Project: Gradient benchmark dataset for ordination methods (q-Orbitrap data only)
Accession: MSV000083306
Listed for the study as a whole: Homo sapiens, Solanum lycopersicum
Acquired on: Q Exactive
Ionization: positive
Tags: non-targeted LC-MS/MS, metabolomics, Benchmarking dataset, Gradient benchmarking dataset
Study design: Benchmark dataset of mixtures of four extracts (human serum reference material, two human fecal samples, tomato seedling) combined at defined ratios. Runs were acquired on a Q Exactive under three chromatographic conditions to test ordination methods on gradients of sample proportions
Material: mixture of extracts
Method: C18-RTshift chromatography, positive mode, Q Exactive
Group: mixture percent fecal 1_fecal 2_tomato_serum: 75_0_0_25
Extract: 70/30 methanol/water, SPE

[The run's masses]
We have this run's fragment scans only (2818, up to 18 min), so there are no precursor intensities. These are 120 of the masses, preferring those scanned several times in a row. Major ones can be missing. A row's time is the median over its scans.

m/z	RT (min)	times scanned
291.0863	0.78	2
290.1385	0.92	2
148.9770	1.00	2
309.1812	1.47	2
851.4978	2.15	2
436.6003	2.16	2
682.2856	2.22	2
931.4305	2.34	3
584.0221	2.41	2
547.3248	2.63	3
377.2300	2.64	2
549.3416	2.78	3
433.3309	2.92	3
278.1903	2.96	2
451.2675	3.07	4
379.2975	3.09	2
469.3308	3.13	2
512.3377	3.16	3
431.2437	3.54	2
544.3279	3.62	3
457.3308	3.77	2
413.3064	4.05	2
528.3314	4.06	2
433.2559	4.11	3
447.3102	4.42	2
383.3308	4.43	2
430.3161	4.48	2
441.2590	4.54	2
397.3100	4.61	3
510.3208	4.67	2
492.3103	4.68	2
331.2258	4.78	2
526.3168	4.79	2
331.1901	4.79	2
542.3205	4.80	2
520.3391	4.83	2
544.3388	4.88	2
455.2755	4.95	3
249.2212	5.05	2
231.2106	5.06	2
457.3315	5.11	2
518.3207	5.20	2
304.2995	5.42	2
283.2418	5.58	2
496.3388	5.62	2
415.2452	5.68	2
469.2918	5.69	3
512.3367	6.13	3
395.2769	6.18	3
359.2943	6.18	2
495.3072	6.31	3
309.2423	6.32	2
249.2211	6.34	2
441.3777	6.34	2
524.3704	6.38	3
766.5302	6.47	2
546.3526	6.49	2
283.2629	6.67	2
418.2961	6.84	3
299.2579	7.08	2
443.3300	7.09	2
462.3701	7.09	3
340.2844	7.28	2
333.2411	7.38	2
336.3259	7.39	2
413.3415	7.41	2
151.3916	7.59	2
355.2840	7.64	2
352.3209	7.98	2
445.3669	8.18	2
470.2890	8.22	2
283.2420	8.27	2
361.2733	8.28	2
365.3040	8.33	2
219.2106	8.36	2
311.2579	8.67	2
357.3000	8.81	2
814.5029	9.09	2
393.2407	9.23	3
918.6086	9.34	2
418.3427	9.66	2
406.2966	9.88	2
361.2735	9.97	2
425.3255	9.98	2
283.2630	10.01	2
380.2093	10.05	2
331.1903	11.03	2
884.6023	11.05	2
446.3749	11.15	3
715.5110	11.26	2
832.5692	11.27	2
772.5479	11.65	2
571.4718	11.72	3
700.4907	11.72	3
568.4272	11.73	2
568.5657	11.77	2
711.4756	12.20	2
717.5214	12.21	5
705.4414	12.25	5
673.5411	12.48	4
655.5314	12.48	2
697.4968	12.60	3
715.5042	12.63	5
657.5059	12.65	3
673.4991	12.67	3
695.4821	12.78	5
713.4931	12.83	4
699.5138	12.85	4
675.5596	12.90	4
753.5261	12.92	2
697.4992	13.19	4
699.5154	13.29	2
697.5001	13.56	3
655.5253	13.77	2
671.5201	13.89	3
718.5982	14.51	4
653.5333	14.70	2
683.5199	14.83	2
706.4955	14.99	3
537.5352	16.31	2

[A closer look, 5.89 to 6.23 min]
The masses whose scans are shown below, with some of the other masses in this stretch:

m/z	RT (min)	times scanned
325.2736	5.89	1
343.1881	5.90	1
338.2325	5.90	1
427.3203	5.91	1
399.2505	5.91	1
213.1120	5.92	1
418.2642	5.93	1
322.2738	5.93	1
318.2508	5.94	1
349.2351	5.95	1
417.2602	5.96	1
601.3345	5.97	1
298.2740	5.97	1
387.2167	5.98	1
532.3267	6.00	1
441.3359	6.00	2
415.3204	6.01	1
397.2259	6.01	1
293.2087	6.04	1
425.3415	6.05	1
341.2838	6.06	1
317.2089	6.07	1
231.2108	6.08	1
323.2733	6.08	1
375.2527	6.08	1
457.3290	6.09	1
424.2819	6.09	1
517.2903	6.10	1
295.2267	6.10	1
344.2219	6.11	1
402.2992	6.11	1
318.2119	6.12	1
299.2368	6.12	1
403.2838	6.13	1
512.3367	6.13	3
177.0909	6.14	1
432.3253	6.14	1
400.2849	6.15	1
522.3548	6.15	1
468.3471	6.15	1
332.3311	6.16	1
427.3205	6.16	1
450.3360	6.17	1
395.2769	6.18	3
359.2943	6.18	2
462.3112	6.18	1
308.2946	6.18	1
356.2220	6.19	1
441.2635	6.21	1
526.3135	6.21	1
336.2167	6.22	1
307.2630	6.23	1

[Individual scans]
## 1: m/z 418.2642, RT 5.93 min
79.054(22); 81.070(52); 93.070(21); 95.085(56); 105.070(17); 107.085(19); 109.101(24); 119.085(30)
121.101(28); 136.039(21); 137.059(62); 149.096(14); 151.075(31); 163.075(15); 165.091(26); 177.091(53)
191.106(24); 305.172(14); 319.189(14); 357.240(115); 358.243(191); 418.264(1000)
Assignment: Ion C23H38NaO5+, likely [M+Na]+ of C23H38O5; structure open. The selected precursor is its M+1 isotope peak.

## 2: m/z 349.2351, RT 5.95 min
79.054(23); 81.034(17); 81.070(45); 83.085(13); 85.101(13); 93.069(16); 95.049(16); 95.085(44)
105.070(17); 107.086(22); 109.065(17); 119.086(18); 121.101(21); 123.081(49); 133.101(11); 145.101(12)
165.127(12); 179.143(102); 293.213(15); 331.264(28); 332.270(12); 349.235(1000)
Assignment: Best ion formula, uncertain: C19H34NaO4+.
Fragment ions:
349.235: precursor
179.143: C12H19O+
165.127: C11H17O+
145.101: C11H13+
123.081: C8H11O+
119.086: C9H11+
109.065: C7H9O+
107.086: C8H11+
105.070: C8H9+
95.085: C7H11+
95.049: C6H7O+
93.069: C7H9+
85.101: C6H13+
83.085: C6H11+
81.070: C6H9+
81.034: C5H5O+
79.054: C6H7+

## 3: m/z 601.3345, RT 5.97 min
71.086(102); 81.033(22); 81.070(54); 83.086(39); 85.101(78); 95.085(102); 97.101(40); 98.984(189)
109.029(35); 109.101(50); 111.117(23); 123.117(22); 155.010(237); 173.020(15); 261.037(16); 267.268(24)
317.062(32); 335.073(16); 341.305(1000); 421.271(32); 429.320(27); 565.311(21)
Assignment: Tentatively the lipid LPI 18:0 (C27H53O12P, [M+H]+).
Fragment ions:
341.305: C21H41O3+
155.010: C3H8O5P+
109.101: C8H13+
98.984: H4O4P+
95.085: C7H11+
85.101: C6H13+
81.070: C6H9+
71.086: C5H11+

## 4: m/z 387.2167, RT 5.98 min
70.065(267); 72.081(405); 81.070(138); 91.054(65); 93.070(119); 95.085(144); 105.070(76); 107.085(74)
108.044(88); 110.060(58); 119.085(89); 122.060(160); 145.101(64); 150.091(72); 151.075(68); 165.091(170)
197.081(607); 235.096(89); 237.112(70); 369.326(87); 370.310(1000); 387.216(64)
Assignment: Fragments with one fitting formula: 151.075 C9H11O2+, 150.091 C9H12NO+, 145.101 C11H13+, 122.060 C7H8NO+, 119.085 C9H11+, 110.060 C6H8NO+, 108.044 C6H6NO+, 107.085 C8H11+, 105.070 C8H9+, 95.085 C7H11+, 93.070 C7H9+, 91.054 C7H7+, 81.070 C6H9+, 72.081 C4H10N+, 70.065 C4H8N+. Possible markers: 70.065 (proline immonium). No formula scored well. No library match.

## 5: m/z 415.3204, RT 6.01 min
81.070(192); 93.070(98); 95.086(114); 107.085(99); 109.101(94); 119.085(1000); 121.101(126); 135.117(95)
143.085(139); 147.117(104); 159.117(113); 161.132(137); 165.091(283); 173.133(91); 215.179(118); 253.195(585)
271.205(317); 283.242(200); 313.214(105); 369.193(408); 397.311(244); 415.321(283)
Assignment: Ion C27H43O3+, likely [M+H]+ of C27H42O3; structure open.
Fragment ions:
415.321: precursor
397.311: C27H41O2+ (loss of H2O)
283.242: C21H31+
271.205: C19H27O+
253.195: C19H25+
215.179: C16H23+
173.133: C13H17+
165.091: C10H13O2+
161.132: C12H17+
159.117: C12H15+
147.117: C11H15+
143.085: C11H11+
119.085: C9H11+
109.101: C8H13+
107.085: C8H11+
95.086: C7H11+
93.070: C7H9+
81.070: C6H9+
Possible structures for C27H42O3 [M+H]+ (probability):
Smilagenone, CC1CCC2(OC1)OC1CC3C4CCC5CC(=O)CCC5(C)C4CCC3(C)C1C2C, p=0.14
CC1CCC2(OC1)OC1C(=O)C3C4CCC5CCCCC5(C)C4CCC3(C)C1C2C, p=0.06
CC1CCC2(OC1)OC1CC3C4CC(O)C5CC=CCC5(C)C4CCC3(C)C1C2C, p=0.04
CC1CCC2(OC1)OC1CC3C4CCC5CCCCC5(C)C4C(=O)CC3(C)C1C2C, p=0.04
something else, p=0.72

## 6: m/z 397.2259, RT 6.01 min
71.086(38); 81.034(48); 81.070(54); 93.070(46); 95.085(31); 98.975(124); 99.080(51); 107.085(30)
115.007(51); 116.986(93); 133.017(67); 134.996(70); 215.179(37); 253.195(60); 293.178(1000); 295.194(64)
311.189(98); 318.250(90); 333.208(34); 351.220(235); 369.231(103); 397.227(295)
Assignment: Precursor loses CO to 369.231, CH2O2 to 351.220. Fragments with one fitting formula: 99.080 C6H11O+, 81.070 C6H9+. No formula scored well. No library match.

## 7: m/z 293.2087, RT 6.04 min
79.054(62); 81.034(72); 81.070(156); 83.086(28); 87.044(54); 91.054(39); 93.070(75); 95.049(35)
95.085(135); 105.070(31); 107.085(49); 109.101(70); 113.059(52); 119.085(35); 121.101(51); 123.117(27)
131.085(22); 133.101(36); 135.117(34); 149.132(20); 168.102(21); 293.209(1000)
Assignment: Fragments with one fitting formula: 113.059 C6H9O2+, 109.101 C8H13+, 95.085 C7H11+, 93.070 C7H9+, 91.054 C7H7+, 87.044 C4H7O2+, 83.086 C6H11+, 81.070 C6H9+, 81.034 C5H5O+, 79.054 C6H7+. Possible markers: 91.054 (benzyl or tropylium). Candidate ion formulas, none certain: C16H30NaO3+ 0.19. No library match. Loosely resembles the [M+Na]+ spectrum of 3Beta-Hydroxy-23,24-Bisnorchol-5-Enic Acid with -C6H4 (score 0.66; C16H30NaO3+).

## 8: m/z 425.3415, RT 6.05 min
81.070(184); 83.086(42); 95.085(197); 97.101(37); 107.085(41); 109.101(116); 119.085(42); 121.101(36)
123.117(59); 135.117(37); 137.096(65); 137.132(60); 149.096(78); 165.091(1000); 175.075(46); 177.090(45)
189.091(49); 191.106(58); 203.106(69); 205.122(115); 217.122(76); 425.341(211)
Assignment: Tentatively alpha-Tocotrienol, CC(C)=CCCC(C)=CCCC(C)=CCCC1(C)CCc2c(C)c(O)c(C)c(C)c2O1 or a related isomer (C29H44O2, [M+H]+). Class: Prenol lipids.
Fragment ions:
425.341: precursor
217.122: C14H17O2+
205.122: C13H17O2+
203.106: C13H15O2+
191.106: C12H15O2+
189.091: C12H13O2+
177.090: C11H13O2+
175.075: C11H11O2+
165.091: C10H13O2+
149.096: C10H13O+
137.132: C10H17+
137.096: C9H13O+
119.085: C9H11+
109.101: C8H13+
107.085: C8H11+
95.085: C7H11+
83.086: C6H11+
81.070: C6H9+
Possible structures for C29H44O2 [M+H]+ (probability):
alpha-Tocotrienol, CC(C)=CCCC(C)=CCCC(C)=CCCC1(C)CCc2c(C)c(O)c(C)c(C)c2O1, p=0.38
C=CC(=C(C)CCC=C(C)CCCC(C)C)C1(C)CCc2c(C)c(O)c(C)c(C)c2O1, p=0.03
something else, p=0.59

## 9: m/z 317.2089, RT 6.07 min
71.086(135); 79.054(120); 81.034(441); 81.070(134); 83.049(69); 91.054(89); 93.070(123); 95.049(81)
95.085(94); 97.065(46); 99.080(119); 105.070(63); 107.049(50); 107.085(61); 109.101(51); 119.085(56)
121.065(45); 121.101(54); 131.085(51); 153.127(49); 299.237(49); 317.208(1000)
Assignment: Ion C18H30NaO3+, likely [M+Na]+ of C18H30O3; structure open.
Fragment ions:
317.208: precursor
153.127: C10H17O+
131.085: C10H11+
121.065: C8H9O+
119.085: C9H11+
109.101: C8H13+
107.085: C8H11+
107.049: C7H7O+
105.070: C8H9+
99.080: C6H11O+
97.065: C6H9O+
95.085: C7H11+
95.049: C6H7O+
93.070: C7H9+
91.054: C7H7+
83.049: C5H7O+
81.070: C6H9+
81.034: C5H5O+
79.054: C6H7+
71.086: C5H11+

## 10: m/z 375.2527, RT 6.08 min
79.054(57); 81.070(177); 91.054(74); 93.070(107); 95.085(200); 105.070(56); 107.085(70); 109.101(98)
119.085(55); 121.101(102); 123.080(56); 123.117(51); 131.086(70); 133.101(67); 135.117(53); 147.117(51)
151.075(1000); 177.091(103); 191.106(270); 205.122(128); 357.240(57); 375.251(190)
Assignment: Tentatively CC(=CCCC1(C)CCc2cc(O)c(C)c(C)c2O1)CCCC(C)C(=O)O or a related isomer (C23H34O4, [M+H]+).
Fragment ions:
375.251: precursor
205.122: C13H17O2+
191.106: C12H15O2+
177.091: C11H13O2+
151.075: C9H11O2+
147.117: C11H15+
131.086: C10H11+
123.080: C8H11O+
119.085: C9H11+
109.101: C8H13+
107.085: C8H11+
105.070: C8H9+
95.085: C7H11+
93.070: C7H9+
91.054: C7H7+
81.070: C6H9+
79.054: C6H7+
Possible structures for C23H34O4 [M+H]+ (probability):
CC(=CCCC1(C)CCc2cc(O)c(C)c(C)c2O1)CCCC(C)C(=O)O, p=0.33
something else, p=0.67

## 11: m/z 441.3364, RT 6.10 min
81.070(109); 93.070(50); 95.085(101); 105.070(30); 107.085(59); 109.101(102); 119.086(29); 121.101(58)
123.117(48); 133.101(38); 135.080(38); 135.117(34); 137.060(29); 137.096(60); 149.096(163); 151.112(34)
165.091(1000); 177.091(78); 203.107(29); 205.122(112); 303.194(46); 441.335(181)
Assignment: Tentatively 13'-hydroxy-alpha-tocotrienol, CC(=CCCC(C)=CCCC(C)=CCCC1(C)CCc2c(C)c(O)c(C)c(C)c2O1)CO or a related isomer (C29H44O3, [M+H]+). Class: Prenol lipids.
Fragment ions:
441.335: precursor
303.194: C19H27O3+
205.122: C13H17O2+
177.091: C11H13O2+
165.091: C10H13O2+
149.096: C10H13O+
137.096: C9H13O+
109.101: C8H13+
107.085: C8H11+
95.085: C7H11+
93.070: C7H9+
81.070: C6H9+
Possible structures for C29H44O3 [M+H]+ (probability):
13'-hydroxy-alpha-tocotrienol, CC(=CCCC(C)=CCCC(C)=CCCC1(C)CCc2c(C)c(O)c(C)c(C)c2O1)CO, p=0.18
Vatiquinone, CC(C)=CCCC(C)=CCCC(C)=CCCC(C)(O)CCC1=C(C)C(=O)C(C)=C(C)C1=O, p=0.06
something else, p=0.76

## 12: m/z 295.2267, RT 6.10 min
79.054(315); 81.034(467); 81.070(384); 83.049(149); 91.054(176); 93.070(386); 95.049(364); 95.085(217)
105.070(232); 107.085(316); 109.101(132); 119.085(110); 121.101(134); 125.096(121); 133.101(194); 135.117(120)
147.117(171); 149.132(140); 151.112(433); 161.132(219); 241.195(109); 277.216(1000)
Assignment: Likely the lipid FA 18:3;O (C18H30O3, [M+H]+).
Fragment ions:
277.216: C18H29O2+ (loss of H2O)
241.195: C18H25+ (loss of 3 H2O)
161.132: C12H17+
151.112: C10H15O+
149.132: C11H17+
147.117: C11H15+
125.096: C8H13O+
119.085: C9H11+
109.101: C8H13+
107.085: C8H11+
105.070: C8H9+
95.085: C7H11+
95.049: C6H7O+
93.070: C7H9+
91.054: C7H7+
83.049: C5H7O+
81.070: C6H9+
81.034: C5H5O+
79.054: C6H7+

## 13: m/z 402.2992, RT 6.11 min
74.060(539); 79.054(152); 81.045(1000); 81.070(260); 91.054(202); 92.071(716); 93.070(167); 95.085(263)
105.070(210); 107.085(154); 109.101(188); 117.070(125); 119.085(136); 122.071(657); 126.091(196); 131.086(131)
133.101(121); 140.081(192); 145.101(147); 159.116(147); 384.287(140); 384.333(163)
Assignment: Fragments with one fitting formula: 159.116 C12H15+, 145.101 C11H13+, 140.081 C6H10N3O+, 131.086 C10H11+, 126.091 C7H12NO+, 122.071 C6H8N3+, 119.085 C9H11+, 117.070 C9H9+, 109.101 C8H13+, 107.085 C8H11+, 105.070 C8H9+, 95.085 C7H11+, 93.070 C7H9+, 92.071 C3H10NO2+, 91.054 C7H7+, 81.070 C6H9+, 81.045 C4H5N2+, 79.054 C6H7+, 74.060 C3H8NO+. Possible markers: 91.054 (benzyl or tropylium). No formula scored well. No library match.

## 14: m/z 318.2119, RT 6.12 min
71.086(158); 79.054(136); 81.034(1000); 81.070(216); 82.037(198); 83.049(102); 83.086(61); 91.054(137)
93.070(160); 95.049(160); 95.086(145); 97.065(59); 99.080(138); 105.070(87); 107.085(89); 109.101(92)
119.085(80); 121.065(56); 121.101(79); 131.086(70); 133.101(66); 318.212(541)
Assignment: Ion C18H30NaO3+, likely [M+Na]+ of C18H30O3; structure open. The selected precursor is its M+1 isotope peak.

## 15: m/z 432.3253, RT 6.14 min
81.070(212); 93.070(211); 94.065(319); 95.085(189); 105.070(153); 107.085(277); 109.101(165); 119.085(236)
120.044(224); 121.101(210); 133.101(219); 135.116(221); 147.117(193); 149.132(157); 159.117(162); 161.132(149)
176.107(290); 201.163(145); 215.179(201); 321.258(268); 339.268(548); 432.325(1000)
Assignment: Best ion formula, uncertain: C30H42NO+. This ion alone may not settle the call.
Fragment ions:
432.325: precursor
339.268: C24H35O+ (loss of C6H7N)
321.258: C24H33+
215.179: C16H23+
201.163: C15H21+
176.107: C11H14NO+
161.132: C12H17+
159.117: C12H15+
149.132: C11H17+
147.117: C11H15+
120.044: C7H6NO+
119.085: C9H11+
109.101: C8H13+
107.085: C8H11+
105.070: C8H9+
95.085: C7H11+
94.065: C6H8N+
93.070: C7H9+
81.070: C6H9+

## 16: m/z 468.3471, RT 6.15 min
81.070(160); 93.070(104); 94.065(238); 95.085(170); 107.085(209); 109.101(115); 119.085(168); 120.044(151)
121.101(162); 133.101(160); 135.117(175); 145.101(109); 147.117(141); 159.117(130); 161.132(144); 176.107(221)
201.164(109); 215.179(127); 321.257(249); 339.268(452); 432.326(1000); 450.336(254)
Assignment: Tentatively CC(CCC(=O)Nc1ccccc1)C1CCC2C3CCC4CC(O)CCC4(C)C3CC(O)C12C or a related isomer (C30H45NO3, [M+H]+). Class: Steroids and steroid derivatives.
Fragment ions:
450.336: C30H44NO2+ (loss of H2O)
432.326: C30H42NO+ (loss of 2 H2O)
339.268: C24H35O+
321.257: C24H33+
215.179: C16H23+
201.164: C15H21+
176.107: C11H14NO+
161.132: C12H17+
159.117: C12H15+
147.117: C11H15+
145.101: C11H13+
120.044: C7H6NO+
119.085: C9H11+
109.101: C8H13+
107.085: C8H11+
95.085: C7H11+
94.065: C6H8N+
93.070: C7H9+
81.070: C6H9+
Possible structures for C30H45NO3 [M+H]+ (probability):
CC(CCC(=O)Nc1ccccc1)C1CCC2C3CCC4CC(O)CCC4(C)C3CC(O)C12C, p=0.46
something else, p=0.54

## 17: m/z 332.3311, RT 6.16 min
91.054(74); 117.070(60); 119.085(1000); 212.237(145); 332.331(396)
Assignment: Tentatively dodecyl-[(4-ethylphenyl)methyl]-dimethylazanium, CCCCCCCCCCCC[N+](C)(C)Cc1ccc(CC)cc1 or a related isomer (C23H42N, [M]+).
Fragment ions:
332.331: precursor
212.237: C14H30N+
119.085: C9H11+
117.070: C9H9+
91.054: C7H7+
Possible structures for C23H42N [M]+ (probability):
dodecyl-[(4-ethylphenyl)methyl]-dimethylazanium, CCCCCCCCCCCC[N+](C)(C)Cc1ccc(CC)cc1, p=0.48
something else, p=0.52

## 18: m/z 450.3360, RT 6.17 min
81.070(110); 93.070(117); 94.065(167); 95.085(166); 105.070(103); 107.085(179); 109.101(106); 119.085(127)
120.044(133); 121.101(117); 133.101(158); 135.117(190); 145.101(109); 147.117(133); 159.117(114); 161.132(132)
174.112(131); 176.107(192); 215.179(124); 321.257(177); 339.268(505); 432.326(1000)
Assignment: Elutes with scan 16, and the two masses fit one molecule, C30H45NO3, as [M+H]+ there and [M+H-H2O]+ here. So this ion is probably C30H44NO2+.
Fragment ions:
432.326: C30H42NO+ (loss of H2O)
339.268: C24H35O+
321.257: C24H33+
215.179: C16H23+
176.107: C11H14NO+
161.132: C12H17+
159.117: C12H15+
147.117: C11H15+
145.101: C11H13+
120.044: C7H6NO+
119.085: C9H11+
109.101: C8H13+
107.085: C8H11+
105.070: C8H9+
95.085: C7H11+
94.065: C6H8N+
93.070: C7H9+
81.070: C6H9+

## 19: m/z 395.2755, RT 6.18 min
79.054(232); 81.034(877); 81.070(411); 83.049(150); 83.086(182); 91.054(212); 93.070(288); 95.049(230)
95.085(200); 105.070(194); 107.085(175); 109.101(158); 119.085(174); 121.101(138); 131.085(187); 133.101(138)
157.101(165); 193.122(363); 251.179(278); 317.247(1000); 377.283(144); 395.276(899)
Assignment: Fragments with one fitting formula: 157.101 C12H13+, 131.085 C10H11+, 119.085 C9H11+, 109.101 C8H13+, 107.085 C8H11+, 105.070 C8H9+, 95.085 C7H11+, 95.049 C6H7O+, 93.070 C7H9+, 91.054 C7H7+, 83.086 C6H11+, 83.049 C5H7O+, 81.070 C6H9+, 81.034 C5H5O+, 79.054 C6H7+. Possible markers: 91.054 (benzyl or tropylium). No formula scored well. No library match.

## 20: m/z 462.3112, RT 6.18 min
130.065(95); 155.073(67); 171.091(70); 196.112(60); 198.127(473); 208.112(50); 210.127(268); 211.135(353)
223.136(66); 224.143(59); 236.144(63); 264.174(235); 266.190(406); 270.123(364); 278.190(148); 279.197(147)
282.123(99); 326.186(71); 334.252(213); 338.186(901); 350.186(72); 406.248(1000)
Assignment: [M+H]+ of echinulin (C29H39N3O2); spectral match. C=CC(C)(C)c1[nH]c2c(CC=C(C)C)cc(CC=C(C)C)cc2c1CC1NC(=O)C(C)NC1=O. Belongs to Carboxylic acids and derivatives.
Fragment ions:
406.248: C25H32N3O2+ (loss of C4H8)
350.186: C21H24N3O2+
338.186: C20H24N3O2+
334.252: C24H32N+
326.186: C19H24N3O2+
282.123: C16H16N3O2+
279.197: C20H25N+•
278.190: C20H24N+
270.123: C15H16N3O2+
266.190: C19H24N+
264.174: C19H22N+
236.144: C17H18N+
224.143: C16H18N+
211.135: C15H17N+•
210.127: C15H16N+
208.112: C15H14N+
198.127: C14H16N+
196.112: C14H14N+
171.091: C11H11N2+
130.065: C9H8N+ indolylmethyl (quinolinium)

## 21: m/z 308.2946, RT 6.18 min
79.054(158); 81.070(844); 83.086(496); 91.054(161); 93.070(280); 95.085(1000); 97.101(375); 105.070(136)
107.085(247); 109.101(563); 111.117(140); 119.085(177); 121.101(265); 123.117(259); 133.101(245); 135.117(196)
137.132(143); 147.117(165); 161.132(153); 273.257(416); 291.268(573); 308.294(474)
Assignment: Tentatively the lipid FA 20:2 amide (C20H37NO, [M+H]+).
Fragment ions:
308.294: precursor
291.268: C20H35O+ (loss of NH3)
273.257: C20H33+ (loss of H2O + NH3)
161.132: C12H17+
147.117: C11H15+
137.132: C10H17+
119.085: C9H11+
111.117: C8H15+
109.101: C8H13+
107.085: C8H11+
105.070: C8H9+
97.101: C7H13+
95.085: C7H11+
93.070: C7H9+
91.054: C7H7+
83.086: C6H11+
81.070: C6H9+
79.054: C6H7+

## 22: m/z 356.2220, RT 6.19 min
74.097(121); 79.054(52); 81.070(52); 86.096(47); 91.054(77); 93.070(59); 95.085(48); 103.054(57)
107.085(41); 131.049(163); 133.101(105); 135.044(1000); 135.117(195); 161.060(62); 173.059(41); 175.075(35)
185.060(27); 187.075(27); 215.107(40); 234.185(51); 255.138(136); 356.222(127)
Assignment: Ion formula C22H30NO3+; adduct and structure open. Class: Benzodioxoles.
Fragment ions:
356.222: precursor
255.138: C17H19O2+
234.185: C15H24NO+
173.059: C11H9O2+
161.060: C10H9O2+
135.044: C8H7O2+
131.049: C9H7O+
107.085: C8H11+
103.054: C8H7+
95.085: C7H11+
93.070: C7H9+
91.054: C7H7+
86.096: C5H12N+
81.070: C6H9+
79.054: C6H7+
74.097: C4H12N+

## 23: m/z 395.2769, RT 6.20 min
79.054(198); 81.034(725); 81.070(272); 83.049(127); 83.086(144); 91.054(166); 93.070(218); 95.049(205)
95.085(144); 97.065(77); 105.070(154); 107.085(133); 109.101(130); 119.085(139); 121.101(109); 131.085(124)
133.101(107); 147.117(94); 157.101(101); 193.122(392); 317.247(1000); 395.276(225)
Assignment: Fragments with one fitting formula: 157.101 C12H13+, 147.117 C11H15+, 131.085 C10H11+, 119.085 C9H11+, 109.101 C8H13+, 107.085 C8H11+, 105.070 C8H9+, 97.065 C6H9O+, 95.085 C7H11+, 95.049 C6H7O+, 93.070 C7H9+, 91.054 C7H7+, 83.086 C6H11+, 83.049 C5H7O+, 81.070 C6H9+, 81.034 C5H5O+, 79.054 C6H7+. Possible markers: 91.054 (benzyl or tropylium). Candidate ion formulas, none certain: C21H40NaO5+ 0.13. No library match.

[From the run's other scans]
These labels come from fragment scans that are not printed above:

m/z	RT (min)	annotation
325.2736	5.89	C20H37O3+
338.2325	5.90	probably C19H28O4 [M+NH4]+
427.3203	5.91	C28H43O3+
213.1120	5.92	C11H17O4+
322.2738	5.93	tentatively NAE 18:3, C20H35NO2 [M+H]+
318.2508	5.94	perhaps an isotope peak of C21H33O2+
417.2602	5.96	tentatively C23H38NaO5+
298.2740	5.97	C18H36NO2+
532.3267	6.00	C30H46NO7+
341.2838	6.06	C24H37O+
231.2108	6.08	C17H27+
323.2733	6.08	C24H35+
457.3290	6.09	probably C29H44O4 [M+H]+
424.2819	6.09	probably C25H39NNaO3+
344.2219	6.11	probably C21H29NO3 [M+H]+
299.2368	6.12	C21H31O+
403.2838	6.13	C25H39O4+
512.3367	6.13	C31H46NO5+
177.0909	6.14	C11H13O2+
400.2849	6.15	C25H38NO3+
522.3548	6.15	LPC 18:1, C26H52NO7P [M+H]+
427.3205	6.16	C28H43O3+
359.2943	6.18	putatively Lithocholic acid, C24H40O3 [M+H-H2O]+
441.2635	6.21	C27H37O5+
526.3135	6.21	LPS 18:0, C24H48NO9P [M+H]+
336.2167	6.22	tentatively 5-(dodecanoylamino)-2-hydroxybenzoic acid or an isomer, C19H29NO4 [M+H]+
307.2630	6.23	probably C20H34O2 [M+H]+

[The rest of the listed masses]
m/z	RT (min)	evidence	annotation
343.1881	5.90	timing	probably [M+Na]+ of the molecule that gives 338.2325 (C19H28O4)
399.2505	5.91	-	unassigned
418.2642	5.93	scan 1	perhaps an isotope peak of C23H38NaO5+
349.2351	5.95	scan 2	tentatively C19H34NaO4+
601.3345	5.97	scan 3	tentatively LPI 18:0, C27H53O12P [M+H]+
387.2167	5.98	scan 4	unassigned
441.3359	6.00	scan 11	tentatively 13'-hydroxy-alpha-tocotrienol or an isomer, C29H44O3 [M+H]+
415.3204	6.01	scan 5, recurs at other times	probably C27H42O3 [M+H]+ (perhaps background, or a peak's tail)
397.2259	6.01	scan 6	unassigned
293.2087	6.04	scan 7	unassigned
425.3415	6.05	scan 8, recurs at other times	tentatively alpha-Tocotrienol or an isomer, C29H44O2 [M+H]+ (perhaps background, or a peak's tail)
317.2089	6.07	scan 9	probably C18H30O3 [M+Na]+
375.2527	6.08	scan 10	tentatively CC(=CCCC1(C)CCc2cc(O)c(C)c(C)c2O1)CCCC(C)C(=O)O or an isomer, C23H34O4 [M+H]+
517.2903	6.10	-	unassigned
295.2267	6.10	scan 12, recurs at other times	likely FA 18:3;O, C18H30O3 [M+H]+ (perhaps background, or a peak's tail)
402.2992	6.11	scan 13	unassigned
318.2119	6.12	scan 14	perhaps an isotope peak of C18H30NaO3+
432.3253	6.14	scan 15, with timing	probably [M+H-2H2O]+ of the molecule that gives 468.3471 (C30H45NO3)
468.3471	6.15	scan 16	tentatively CC(CCC(=O)Nc1ccccc1)C1CCC2C3CCC4CC(O)CCC4(C)C3CC(O)C12C or an isomer, C30H45NO3 [M+H]+
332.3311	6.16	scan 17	tentatively dodecyl-[(4-ethylphenyl)methyl]-dimethylazanium or an isomer, C23H42N [M]+, usually a lab contaminant
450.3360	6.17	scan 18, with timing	probably [M+H-H2O]+ of the molecule that gives 468.3471 (C30H45NO3)
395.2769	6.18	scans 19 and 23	unassigned
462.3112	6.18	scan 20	putatively echinulin, C29H39N3O2 [M+H]+
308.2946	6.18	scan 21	tentatively FA 20:2 amide, C20H37NO [M+H]+
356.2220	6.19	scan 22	C22H30NO3+

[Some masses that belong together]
- At 5.90 min, 2 masses probably come from one molecule, C19H28O4: 338.2325 [M+NH4]+ and 343.1881 [M+Na]+.
- At 6.15 min, 3 masses probably come from one molecule, tentatively CC(CCC(=O)Nc1ccccc1)C1CCC2C3CCC4CC(O)CCC4(C)C3CC(O)C12C or an isomer (C30H45NO3): 468.3471 [M+H]+, 450.3360 [M+H-H2O]+ and 432.3253 [M+H-2H2O]+.